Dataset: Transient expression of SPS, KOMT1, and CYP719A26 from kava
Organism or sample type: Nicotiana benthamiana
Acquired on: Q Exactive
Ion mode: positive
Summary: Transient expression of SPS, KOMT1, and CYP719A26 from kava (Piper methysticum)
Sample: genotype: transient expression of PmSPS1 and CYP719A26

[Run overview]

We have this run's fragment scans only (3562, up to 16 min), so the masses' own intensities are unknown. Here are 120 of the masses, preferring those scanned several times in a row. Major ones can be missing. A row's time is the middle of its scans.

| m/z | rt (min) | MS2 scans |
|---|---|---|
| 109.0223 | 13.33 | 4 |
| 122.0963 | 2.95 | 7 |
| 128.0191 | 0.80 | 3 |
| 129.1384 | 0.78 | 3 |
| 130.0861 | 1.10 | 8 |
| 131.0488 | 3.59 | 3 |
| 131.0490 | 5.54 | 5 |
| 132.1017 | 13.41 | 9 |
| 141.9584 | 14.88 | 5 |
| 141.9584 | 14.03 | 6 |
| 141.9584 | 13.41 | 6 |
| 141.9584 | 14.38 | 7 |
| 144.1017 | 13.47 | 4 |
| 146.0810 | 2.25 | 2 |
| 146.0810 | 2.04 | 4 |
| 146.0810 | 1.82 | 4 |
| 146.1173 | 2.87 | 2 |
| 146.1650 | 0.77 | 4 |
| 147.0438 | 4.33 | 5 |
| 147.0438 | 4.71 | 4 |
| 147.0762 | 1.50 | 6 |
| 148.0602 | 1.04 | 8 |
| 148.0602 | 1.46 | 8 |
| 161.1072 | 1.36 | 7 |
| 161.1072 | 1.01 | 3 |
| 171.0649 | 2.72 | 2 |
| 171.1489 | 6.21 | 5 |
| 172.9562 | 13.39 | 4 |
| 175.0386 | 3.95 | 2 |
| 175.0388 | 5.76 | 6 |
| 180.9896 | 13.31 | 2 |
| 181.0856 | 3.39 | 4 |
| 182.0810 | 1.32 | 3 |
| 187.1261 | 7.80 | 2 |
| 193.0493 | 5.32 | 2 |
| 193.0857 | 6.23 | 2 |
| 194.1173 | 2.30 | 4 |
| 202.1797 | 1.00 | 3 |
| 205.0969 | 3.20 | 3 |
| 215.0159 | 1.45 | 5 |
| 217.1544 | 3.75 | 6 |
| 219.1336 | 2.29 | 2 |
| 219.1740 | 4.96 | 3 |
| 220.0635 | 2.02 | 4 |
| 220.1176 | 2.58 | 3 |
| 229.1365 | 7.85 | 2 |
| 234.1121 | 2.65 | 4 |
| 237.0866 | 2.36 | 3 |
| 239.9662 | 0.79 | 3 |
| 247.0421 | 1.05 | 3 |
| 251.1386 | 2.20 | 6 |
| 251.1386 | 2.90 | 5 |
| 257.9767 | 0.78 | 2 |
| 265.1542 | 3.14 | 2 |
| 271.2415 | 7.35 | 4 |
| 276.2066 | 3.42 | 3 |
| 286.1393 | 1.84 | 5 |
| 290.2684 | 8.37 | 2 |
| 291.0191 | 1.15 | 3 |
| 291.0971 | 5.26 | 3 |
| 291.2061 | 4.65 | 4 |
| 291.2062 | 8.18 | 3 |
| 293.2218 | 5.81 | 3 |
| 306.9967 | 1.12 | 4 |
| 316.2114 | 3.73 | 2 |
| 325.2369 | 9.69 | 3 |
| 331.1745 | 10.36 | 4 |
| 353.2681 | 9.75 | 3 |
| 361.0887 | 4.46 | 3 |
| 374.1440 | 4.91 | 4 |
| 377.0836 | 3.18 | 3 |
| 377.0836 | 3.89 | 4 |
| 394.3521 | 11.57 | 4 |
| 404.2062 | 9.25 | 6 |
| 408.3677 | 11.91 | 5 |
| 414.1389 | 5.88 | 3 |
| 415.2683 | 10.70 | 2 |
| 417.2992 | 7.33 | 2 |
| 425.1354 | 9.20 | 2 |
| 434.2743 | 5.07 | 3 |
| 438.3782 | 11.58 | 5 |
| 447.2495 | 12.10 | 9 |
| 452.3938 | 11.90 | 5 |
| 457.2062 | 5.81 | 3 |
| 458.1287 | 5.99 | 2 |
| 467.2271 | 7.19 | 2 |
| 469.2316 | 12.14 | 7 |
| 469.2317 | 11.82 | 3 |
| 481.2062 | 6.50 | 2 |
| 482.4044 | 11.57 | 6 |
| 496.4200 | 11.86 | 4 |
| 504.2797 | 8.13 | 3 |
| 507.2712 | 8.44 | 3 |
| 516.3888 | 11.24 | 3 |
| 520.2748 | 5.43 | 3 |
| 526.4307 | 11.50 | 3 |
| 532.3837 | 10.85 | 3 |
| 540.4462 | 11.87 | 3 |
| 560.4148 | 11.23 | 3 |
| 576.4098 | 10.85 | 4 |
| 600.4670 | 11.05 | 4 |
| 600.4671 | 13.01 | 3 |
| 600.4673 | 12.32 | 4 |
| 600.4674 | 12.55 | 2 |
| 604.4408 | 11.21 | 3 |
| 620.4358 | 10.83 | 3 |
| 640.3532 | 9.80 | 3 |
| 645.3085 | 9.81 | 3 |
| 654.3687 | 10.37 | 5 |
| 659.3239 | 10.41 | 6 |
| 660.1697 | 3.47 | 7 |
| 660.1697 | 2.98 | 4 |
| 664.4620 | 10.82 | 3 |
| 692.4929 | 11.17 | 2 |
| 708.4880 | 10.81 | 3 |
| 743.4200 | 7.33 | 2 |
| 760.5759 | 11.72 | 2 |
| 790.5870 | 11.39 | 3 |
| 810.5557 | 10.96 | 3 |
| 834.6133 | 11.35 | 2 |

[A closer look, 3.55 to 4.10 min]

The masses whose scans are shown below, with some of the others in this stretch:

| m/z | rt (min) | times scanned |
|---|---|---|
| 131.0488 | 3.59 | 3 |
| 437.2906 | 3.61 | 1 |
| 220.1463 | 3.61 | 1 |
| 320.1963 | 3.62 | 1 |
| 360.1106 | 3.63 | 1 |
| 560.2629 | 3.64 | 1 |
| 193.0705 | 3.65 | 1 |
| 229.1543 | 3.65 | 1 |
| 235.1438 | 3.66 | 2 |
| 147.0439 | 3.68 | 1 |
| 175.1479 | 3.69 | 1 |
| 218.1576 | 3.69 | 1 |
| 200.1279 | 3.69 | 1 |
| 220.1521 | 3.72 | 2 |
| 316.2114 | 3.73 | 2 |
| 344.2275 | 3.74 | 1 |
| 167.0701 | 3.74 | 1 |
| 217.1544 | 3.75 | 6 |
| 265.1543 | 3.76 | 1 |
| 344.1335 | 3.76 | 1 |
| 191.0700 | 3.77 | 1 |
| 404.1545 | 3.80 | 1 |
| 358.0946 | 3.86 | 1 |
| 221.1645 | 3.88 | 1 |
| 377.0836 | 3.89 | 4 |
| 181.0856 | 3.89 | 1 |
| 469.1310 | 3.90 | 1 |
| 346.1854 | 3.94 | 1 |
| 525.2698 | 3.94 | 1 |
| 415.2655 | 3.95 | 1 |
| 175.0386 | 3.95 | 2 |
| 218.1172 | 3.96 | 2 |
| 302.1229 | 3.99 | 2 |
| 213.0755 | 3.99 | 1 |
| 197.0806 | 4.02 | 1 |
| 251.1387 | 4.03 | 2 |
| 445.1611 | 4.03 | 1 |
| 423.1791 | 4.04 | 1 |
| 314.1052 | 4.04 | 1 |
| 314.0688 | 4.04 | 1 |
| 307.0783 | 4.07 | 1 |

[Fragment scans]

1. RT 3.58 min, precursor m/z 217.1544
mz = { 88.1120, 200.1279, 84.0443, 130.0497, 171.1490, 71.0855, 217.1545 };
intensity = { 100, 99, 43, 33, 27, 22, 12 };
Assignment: C10H21N2O3+; most likely C10H20N2O3 as [M+H]+. No structure assigned. Estimated probability 1.00.
Ranked candidates for C10H20N2O3 [M+H]+:
- 0.17 2-amino-5-oxo-5-(pentylamino)pentanoic acid, CCCCCNC(=O)CCC(N)C(=O)O
- 0.08 CC(C)CCNC(=O)CCC(N)C(=O)O (in silico)
- 0.05 2-amino-5-(2-methylbutylamino)-5-oxopentanoic acid, CCC(C)CNC(=O)CCC(N)C(=O)O (in silico)
- 0.70 other
Peak assignments:
- m/z 71.0855 C5H11+
- m/z 84.0443 C4H6NO+
- m/z 88.1120 C5H14N+
- m/z 130.0497 C5H8NO3+
- m/z 171.1490 C9H19N2O+
- m/z 200.1279 C10H18NO3+
- m/z 217.1545 C10H21N2O3+ precursor

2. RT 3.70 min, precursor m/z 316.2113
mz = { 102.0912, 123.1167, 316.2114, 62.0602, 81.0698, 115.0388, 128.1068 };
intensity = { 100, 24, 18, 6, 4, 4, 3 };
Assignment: C16H30NO5+; most likely C16H29NO5 as [M+H]+. No structure assigned. Estimated probability 0.91. Class: Fatty Acyls.
Ranked candidates for C16H29NO5 [M+H]+:
- 0.11 COC(=O)CCC(=O)OCCN1C(C)(C)CC(O)CC1(C)C
- 0.03 CC1(C)CC(OC(=O)CCCC(=O)O)CC(C)(C)N1CCO (in silico)
- 0.03 COC(=O)CCC(=O)OC1CC(C)(C)N(CCO)C(C)(C)C1 (in silico)
- 0.83 other
Peak assignments:
- m/z 62.0602 C2H8NO+
- m/z 81.0698 C6H9+
- m/z 102.0912 C5H12NO+
- m/z 123.1167 C9H15+
- m/z 316.2114 C16H30NO5+ precursor

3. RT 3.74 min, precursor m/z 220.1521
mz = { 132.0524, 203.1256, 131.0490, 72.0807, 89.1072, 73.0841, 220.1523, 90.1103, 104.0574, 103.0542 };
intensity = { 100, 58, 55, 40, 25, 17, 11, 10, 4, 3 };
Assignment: The ion is C13H19N2O+. What was isolated is the M+1 isotope of that ion.

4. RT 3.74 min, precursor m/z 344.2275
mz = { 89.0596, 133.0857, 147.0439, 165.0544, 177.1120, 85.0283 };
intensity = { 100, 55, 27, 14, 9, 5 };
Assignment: heptaethylene glycol, OCCOCCOCCOCCOCCOCCOCCO; C14H30O8, [M+NH4]+. No standard was run. Estimated probability 0.93. Class: Organooxygen compounds.
Ranked candidates for C14H30O8 [M+NH4]+:
- 0.93 heptaethylene glycol, OCCOCCOCCOCCOCCOCCOCCO
- 0.07 other
Peak assignments:
- m/z 85.0283 C4H5O2+
- m/z 89.0596 C4H9O2+ (*CCOCCO)
- m/z 133.0857 C6H13O3+ (*CCOCCOCCO)
- m/z 147.0439 C9H7O2+
- m/z 165.0544 C9H9O3+
- m/z 177.1120 C8H17O4+ (*CCOCCOCCOCCO)

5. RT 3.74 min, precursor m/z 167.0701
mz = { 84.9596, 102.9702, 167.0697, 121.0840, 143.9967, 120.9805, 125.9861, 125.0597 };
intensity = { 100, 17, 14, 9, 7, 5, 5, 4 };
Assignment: The ion is C9H11O3+. A better scan would help confirm this. Some main peaks are unassigned, so the spectrum may be mixed.

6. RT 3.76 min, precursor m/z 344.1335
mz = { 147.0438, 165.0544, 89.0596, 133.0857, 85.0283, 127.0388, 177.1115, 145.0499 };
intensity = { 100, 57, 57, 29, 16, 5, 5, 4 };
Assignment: C15H22NO8+; most likely C15H18O8 as [M+NH4]+. No structure assigned. Estimated probability 0.96.
Peak assignments:
- m/z 85.0283 C4H5O2+
- m/z 89.0596 C4H9O2+
- m/z 127.0388 C6H7O3+
- m/z 133.0857 C6H13O3+
- m/z 147.0438 C9H7O2+
- m/z 165.0544 C9H9O3+
- m/z 177.1115 C8H17O4+

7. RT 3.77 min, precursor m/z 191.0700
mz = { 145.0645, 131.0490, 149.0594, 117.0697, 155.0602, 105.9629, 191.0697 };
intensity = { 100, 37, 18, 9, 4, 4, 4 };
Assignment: The ion is C11H11O3+. Estimated probability 1.00.
Peak assignments:
- m/z 117.0697 C9H9+
- m/z 131.0490 C9H7O+
- m/z 145.0645 C10H9O+
- m/z 149.0594 C9H9O2+
- m/z 191.0697 C11H11O3+ precursor

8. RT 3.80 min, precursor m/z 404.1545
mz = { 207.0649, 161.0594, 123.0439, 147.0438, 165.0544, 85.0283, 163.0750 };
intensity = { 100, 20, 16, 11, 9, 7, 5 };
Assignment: C17H26NO10+; most likely C17H22O10 as [M+NH4]+. No structure assigned. Estimated probability 0.99.
Peak assignments:
- m/z 85.0283 C4H5O2+
- m/z 123.0439 C7H7O2+
- m/z 147.0438 C9H7O2+
- m/z 161.0594 C10H9O2+
- m/z 163.0750 C10H11O2+
- m/z 165.0544 C9H9O3+
- m/z 207.0649 C11H11O4+

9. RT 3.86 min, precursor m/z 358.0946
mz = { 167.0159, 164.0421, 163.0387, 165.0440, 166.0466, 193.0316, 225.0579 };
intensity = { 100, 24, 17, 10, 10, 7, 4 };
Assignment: Formula candidates: C15H20NO7S+, score 0.18.

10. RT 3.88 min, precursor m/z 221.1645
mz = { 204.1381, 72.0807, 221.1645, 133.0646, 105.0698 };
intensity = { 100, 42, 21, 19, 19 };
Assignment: C13H21N2O+; most likely C13H20N2O as [M+H]+. No structure assigned. Estimated probability 1.00.
Peak assignments:
- m/z 72.0807 C4H10N+
- m/z 105.0698 C8H9+
- m/z 133.0646 C9H9O+
- m/z 204.1381 C13H18NO+
- m/z 221.1645 C13H21N2O+ precursor

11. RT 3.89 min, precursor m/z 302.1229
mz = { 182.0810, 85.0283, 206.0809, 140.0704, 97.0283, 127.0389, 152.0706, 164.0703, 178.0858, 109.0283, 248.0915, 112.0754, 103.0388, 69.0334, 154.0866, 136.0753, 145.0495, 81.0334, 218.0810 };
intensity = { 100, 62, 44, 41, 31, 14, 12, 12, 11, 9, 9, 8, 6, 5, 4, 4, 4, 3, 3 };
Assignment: The ion is C13H20NO7+. Estimated probability 0.97.
Peak assignments:
- m/z 69.0334 C4H5O+
- m/z 85.0283 C4H5O2+
- m/z 97.0283 C5H5O2+
- m/z 103.0388 C4H7O3+
- m/z 109.0283 C6H5O2+
- m/z 112.0754 C6H10NO+
- m/z 127.0389 C6H7O3+
- m/z 140.0704 C7H10NO2+
- m/z 152.0706 C8H10NO2+
- m/z 154.0866 C8H12NO2+
- m/z 164.0703 C9H10NO2+
- m/z 178.0858 C10H12NO2+
- m/z 182.0810 C9H12NO3+
- m/z 206.0809 C11H12NO3+
- m/z 248.0915 C13H14NO4+

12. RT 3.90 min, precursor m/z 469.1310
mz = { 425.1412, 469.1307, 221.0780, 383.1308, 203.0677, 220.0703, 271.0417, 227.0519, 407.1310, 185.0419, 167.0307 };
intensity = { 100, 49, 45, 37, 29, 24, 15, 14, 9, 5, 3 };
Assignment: C19H26NaO12+; most likely C19H26O12 as [M+Na]+. No structure assigned. Estimated probability 0.97.
Peak assignments:
- m/z 185.0419 C6H10NaO5+
- m/z 203.0677 C10H12NaO3+
- m/z 220.0703 C10H13NaO4+•
- m/z 221.0780 C10H14NaO4+
- m/z 227.0519 C8H12NaO6+
- m/z 271.0417 C9H12NaO8+
- m/z 383.1308 C16H24NaO9+
- m/z 407.1310 C18H24NaO9+
- m/z 425.1412 C18H26NaO10+
- m/z 469.1307 C19H26NaO12+ precursor

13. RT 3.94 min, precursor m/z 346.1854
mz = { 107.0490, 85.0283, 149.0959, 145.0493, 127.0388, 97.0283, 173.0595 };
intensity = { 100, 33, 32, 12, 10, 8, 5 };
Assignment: Likely Rhododendrin, CC(CCc1ccc(O)cc1)OC1OC(CO)C(O)C(O)C1O or a close isomer (C16H24O7, [M+NH4]+). Estimated probability 0.70.
Peak assignments:
- m/z 85.0283 C4H5O2+
- m/z 97.0283 C5H5O2+
- m/z 107.0490 C7H7O+
- m/z 127.0388 C6H7O3+
- m/z 145.0493 C6H9O4+
- m/z 149.0959 C10H13O+
- m/z 173.0595 C11H9O2+

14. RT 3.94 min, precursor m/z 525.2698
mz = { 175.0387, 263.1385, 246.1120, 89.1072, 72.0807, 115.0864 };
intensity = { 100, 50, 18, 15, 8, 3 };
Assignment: The ion is C28H37N4O6+. Estimated probability 0.99. Class: Cinnamic acids and derivatives.
Ranked candidates for C14H18N2O3 [2M+H]+:
- 0.14 NCCCCNC(=O)C=Cc1ccc2c(c1)OCO2 (in silico)
- 0.11 N-(2-aminobutyl)-3-(1,3-benzodioxol-5-yl)prop-2-enamide, CCC(N)CNC(=O)C=Cc1ccc2c(c1)OCO2
- 0.05 CN(CCCN)C(=O)C=Cc1ccc2c(c1)OCO2
- 0.04 N-(3-aminobutyl)-3-(1,3-benzodioxol-5-yl)prop-2-enamide, CC(N)CCNC(=O)C=Cc1ccc2c(c1)OCO2
- 0.66 other
Peak assignments:
- m/z 72.0807 C4H10N+
- m/z 89.1072 C4H13N2+
- m/z 175.0387 C10H7O3+
- m/z 246.1120 C14H16NO3+
- m/z 263.1385 C14H19N2O3+

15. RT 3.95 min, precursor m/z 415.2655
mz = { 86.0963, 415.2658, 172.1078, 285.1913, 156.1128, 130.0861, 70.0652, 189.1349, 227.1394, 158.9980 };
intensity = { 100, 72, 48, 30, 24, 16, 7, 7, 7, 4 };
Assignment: C18H35N6O5+; most likely C18H34N6O5 as [M+H]+. No structure assigned. Estimated probability 0.97.
Peak assignments:
- m/z 70.0652 C4H8N+
- m/z 86.0963 C5H12N+
- m/z 130.0861 C6H12NO2+
- m/z 156.1128 C7H14N3O+
- m/z 172.1078 C7H14N3O2+
- m/z 189.1349 C7H17N4O2+
- m/z 227.1394 C11H19N2O3+
- m/z 285.1913 C13H25N4O3+
- m/z 415.2658 C18H35N6O5+ precursor

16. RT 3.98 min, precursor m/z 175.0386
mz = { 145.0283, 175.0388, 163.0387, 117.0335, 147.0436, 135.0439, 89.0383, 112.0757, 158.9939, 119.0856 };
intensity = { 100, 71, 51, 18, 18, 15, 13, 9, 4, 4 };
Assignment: [M+H-H2O]+ of C10H8O4; a weak lead is Methylenedioxycinnamic acid, O=C(O)C=Cc1ccc2c(c1)OCO2 or something close to it. Estimated probability 0.63. Class: Cinnamic acids and derivatives.
Ranked candidates for C10H8O4 [M+H-H2O]+:
- 0.33 Methylenedioxycinnamic acid, O=C(O)C=Cc1ccc2c(c1)OCO2
- 0.06 7,8-dihydro-[1,3]dioxolo[4,5-g]isochromen-5-one, O=C1OCCc2cc3c(cc21)OCO3
- 0.05 6-ethenyl-1,3-benzodioxole-5-carboxylic acid, C=Cc1cc2c(cc1C(=O)O)OCO2
- 0.04 6H-[1,3]dioxolo[4,5-g]chromen-6-ol, OC1C=Cc2cc3c(cc2O1)OCO3
- 0.52 other
Peak assignments:
- m/z 89.0383 C7H5+
- m/z 117.0335 C8H5O+
- m/z 145.0283 C9H5O2+
- m/z 147.0436 C9H7O2+
- m/z 175.0388 C10H7O3+ precursor

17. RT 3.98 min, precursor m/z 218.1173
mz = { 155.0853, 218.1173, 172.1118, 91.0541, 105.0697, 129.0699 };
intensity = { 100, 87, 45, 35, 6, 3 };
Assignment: C13H16NO2+; most likely C13H15NO2 as [M+H]+. No structure assigned. Estimated probability 0.80.
Ranked candidates for C13H15NO2 [M+H]+:
- 0.07 2-amino-3-(cyclodecapentaenyl)propanoic acid, NC(Cc1ccccccccc1)C(=O)O
- 0.03 4-(2-phenylethyl)-2,3-dihydro-1H-pyrrole-2-carboxylic acid, O=C(O)C1CC(CCc2ccccc2)=CN1
- 0.90 other
Peak assignments:
- m/z 91.0541 C7H7+
- m/z 105.0697 C8H9+
- m/z 155.0853 C12H11+
- m/z 172.1118 C12H14N+
- m/z 218.1173 C13H16NO2+ precursor

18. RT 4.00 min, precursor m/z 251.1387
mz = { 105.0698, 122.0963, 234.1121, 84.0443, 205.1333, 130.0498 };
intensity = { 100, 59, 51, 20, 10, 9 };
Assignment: C13H19N2O3+; most likely C13H18N2O3 as [M+H]+. No structure assigned. Estimated probability 0.99.
Ranked candidates for C13H18N2O3 [M+H]+:
- 0.23 2-amino-5-oxo-5-(2-phenylethylamino)pentanoic acid, NC(CCC(=O)NCCc1ccccc1)C(=O)O (in silico)
- 0.77 other
Peak assignments:
- m/z 84.0443 C4H6NO+
- m/z 105.0698 C8H9+
- m/z 122.0963 C8H12N+
- m/z 130.0498 C5H8NO3+
- m/z 205.1333 C12H17N2O+
- m/z 234.1121 C13H16NO3+

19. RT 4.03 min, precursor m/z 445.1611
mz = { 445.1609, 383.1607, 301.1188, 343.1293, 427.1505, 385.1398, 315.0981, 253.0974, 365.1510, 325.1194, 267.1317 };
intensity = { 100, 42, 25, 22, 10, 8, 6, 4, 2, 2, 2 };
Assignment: C17H30N2NaO8S+; most likely C17H30N2O8S as [M+Na]+. No structure assigned. This ion alone may not settle the call. Estimated probability 0.92.
Peak assignments:
- m/z 253.0974 C10H18N2NaO2S+
- m/z 315.0981 C11H20N2NaO5S+
- m/z 325.1194 C13H22N2NaO4S+
- m/z 343.1293 C13H24N2NaO5S+
- m/z 365.1510 C16H26N2NaO4S+
- m/z 383.1607 C16H28N2NaO5S+
- m/z 385.1398 C15H26N2NaO6S+
- m/z 427.1505 C17H28N2NaO7S+
- m/z 445.1609 C17H30N2NaO8S+ precursor

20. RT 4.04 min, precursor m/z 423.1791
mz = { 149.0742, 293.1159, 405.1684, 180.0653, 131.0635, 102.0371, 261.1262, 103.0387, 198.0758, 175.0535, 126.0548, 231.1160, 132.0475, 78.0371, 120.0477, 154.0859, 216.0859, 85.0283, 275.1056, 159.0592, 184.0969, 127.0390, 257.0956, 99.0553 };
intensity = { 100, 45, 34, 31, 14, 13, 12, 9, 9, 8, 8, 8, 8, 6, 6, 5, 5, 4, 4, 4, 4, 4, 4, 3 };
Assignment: Comes out with scan 19, and together they fit one molecule, C17H30N2O8S, as [M+Na]+ there and [M+H]+ here. So this ion is probably C17H31N2O8S+.
Ranked candidates for C17H30N2O8S [M+H]+:
- 0.11 CC(C)(CO)C(O)C(=O)NCCC(=O)NCCSC(=O)CC(O)CCC(=O)O
- 0.05 CC(O)(CC(=O)O)CC(=O)SCCNC(=O)CCNC(=O)C(O)C(C)(C)CO (in silico)
- 0.84 other
Peak assignments:
- m/z 78.0371 C2H8NS+
- m/z 85.0283 C4H5O2+
- m/z 102.0371 C4H8NS+
- m/z 103.0387 C4H7O3+
- m/z 120.0477 C4H10NOS+
- m/z 126.0548 C6H8NO2+
- m/z 131.0635 C5H11N2S+
- m/z 132.0475 C5H10NOS+
- m/z 149.0742 C5H13N2OS+
- m/z 154.0859 C8H12NO2+
- m/z 159.0592 C6H11N2OS+
- m/z 180.0653 C9H10NO3+
- m/z 184.0969 C9H14NO3+
- m/z 198.0758 C9H12NO4+
- m/z 216.0859 C9H14NO5+
- m/z 231.1160 C10H19N2O2S+
- m/z 261.1262 C11H21N2O3S+
- m/z 275.1056 C11H19N2O4S+
- m/z 293.1159 C11H21N2O5S+
- m/z 405.1684 C17H29N2O7S+

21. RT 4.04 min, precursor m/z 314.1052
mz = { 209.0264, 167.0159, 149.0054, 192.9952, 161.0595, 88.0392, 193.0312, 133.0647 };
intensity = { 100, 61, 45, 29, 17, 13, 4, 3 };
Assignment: C14H20NO5S+; most likely C14H19NO5S as [M+H]+. No structure assigned. Estimated probability 0.90.
Ranked candidates for C14H19NO5S [M+H]+:
- 0.12 S-sinapyl-cysteine, COc1cc(C=CCSCC(N)C(=O)O)cc(OC)c1O
- 0.88 other
Peak assignments:
- m/z 88.0392 C3H6NO2+
- m/z 149.0054 C8H5OS+
- m/z 161.0595 C10H9O2+
- m/z 167.0159 C8H7O2S+
- m/z 209.0264 C10H9O3S+

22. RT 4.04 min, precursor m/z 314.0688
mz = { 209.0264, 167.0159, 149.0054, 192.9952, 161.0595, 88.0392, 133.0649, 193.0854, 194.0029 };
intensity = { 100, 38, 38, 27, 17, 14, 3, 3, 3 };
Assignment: C13H16NO6S+; most likely C13H15NO6S as [M+H]+. No structure assigned. Estimated probability 0.89.
Peak assignments:
- m/z 88.0392 C3H6NO2+
- m/z 149.0054 C8H5OS+
- m/z 161.0595 C10H9O2+
- m/z 167.0159 C8H7O2S+
- m/z 192.9952 C9H5O3S+
- m/z 209.0264 C10H9O3S+

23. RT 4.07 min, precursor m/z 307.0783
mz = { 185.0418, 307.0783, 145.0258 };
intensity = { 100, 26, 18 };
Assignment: Best ion formula, uncertain: C13H16NaO7+. Estimated probability 0.66.
Ranked candidates for C13H16O7 [M+Na]+:
- 0.13 Benzoyl-beta-D-glucoside, O=C(OC1OC(CO)C(O)C(O)C1O)c1ccccc1
- 0.06 Helicin, O=Cc1ccccc1OC1OC(CO)C(O)C(O)C1O
- 0.81 other
Peak assignments:
- m/z 145.0258 C7H6NaO2+
- m/z 185.0418 C6H10NaO5+
- m/z 307.0783 C13H16NaO7+ precursor

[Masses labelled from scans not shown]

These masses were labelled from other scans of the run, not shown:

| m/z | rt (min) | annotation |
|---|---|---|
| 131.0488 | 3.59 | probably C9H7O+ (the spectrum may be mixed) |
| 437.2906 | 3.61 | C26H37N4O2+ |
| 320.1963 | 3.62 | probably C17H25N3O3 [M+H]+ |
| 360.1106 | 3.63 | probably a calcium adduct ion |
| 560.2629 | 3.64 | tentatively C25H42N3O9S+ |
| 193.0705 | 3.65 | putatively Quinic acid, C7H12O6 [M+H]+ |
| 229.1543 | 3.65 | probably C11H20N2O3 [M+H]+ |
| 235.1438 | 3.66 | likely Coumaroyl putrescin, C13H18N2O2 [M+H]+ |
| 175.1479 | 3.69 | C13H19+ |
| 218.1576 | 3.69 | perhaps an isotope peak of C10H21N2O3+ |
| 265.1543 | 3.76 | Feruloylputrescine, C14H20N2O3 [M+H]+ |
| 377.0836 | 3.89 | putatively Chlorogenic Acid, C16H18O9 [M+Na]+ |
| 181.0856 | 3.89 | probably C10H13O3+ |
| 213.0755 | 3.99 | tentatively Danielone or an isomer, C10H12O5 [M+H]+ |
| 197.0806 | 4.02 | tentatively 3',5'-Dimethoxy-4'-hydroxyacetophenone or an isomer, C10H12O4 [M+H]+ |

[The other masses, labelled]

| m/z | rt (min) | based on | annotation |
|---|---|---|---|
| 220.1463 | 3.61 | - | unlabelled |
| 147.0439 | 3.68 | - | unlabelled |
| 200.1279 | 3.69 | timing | probably [M+H-NH3]+ of the molecule that gives 217.1544 (C10H20N2O3) |
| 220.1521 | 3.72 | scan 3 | perhaps an isotope peak of C13H19N2O+ |
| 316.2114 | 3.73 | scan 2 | probably C16H29NO5 [M+H]+ |
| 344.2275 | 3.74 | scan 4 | heptaethylene glycol, C14H30O8 [M+NH4]+, usually a lab contaminant |
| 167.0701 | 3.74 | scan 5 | probably C9H11O3+ (the spectrum may be mixed) |
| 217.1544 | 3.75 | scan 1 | probably C10H20N2O3 [M+H]+ |
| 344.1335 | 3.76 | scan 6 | probably C15H18O8 [M+NH4]+ |
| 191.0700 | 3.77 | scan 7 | C11H11O3+ |
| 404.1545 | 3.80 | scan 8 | probably C17H22O10 [M+NH4]+ |
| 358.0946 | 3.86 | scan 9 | unlabelled |
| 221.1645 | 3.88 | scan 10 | probably C13H20N2O [M+H]+ |
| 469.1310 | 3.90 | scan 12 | probably C19H26O12 [M+Na]+ |
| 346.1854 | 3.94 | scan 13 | likely Rhododendrin or an isomer, C16H24O7 [M+NH4]+ |
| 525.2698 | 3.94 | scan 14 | C28H37N4O6+ |
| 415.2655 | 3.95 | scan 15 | probably C18H34N6O5 [M+H]+ |
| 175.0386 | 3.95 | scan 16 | tentatively Methylenedioxycinnamic acid or an isomer, C10H8O4 [M+H-H2O]+ |
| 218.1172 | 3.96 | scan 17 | probably C13H15NO2 [M+H]+ |
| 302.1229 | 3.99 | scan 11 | C13H20NO7+ |
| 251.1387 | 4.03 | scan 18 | probably C13H18N2O3 [M+H]+ |
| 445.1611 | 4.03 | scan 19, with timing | probably [M+Na]+ of the molecule that gives 423.1791 (C17H30N2O8S) |
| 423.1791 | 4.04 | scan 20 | probably C17H30N2O8S [M+H]+ |
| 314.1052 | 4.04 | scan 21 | probably C14H19NO5S [M+H]+ |
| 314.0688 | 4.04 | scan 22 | probably C13H15NO6S [M+H]+ |
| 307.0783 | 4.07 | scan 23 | tentatively C13H16NaO7+ |

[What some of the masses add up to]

- At 3.75 min, 2 masses probably come from one molecule, C10H20N2O3: 217.1544 [M+H]+ and 200.1279 [M+H-NH3]+.
- At 4.04 min, 2 masses probably come from one molecule, C17H30N2O8S: 423.1791 [M+H]+ and 445.1611 [M+Na]+.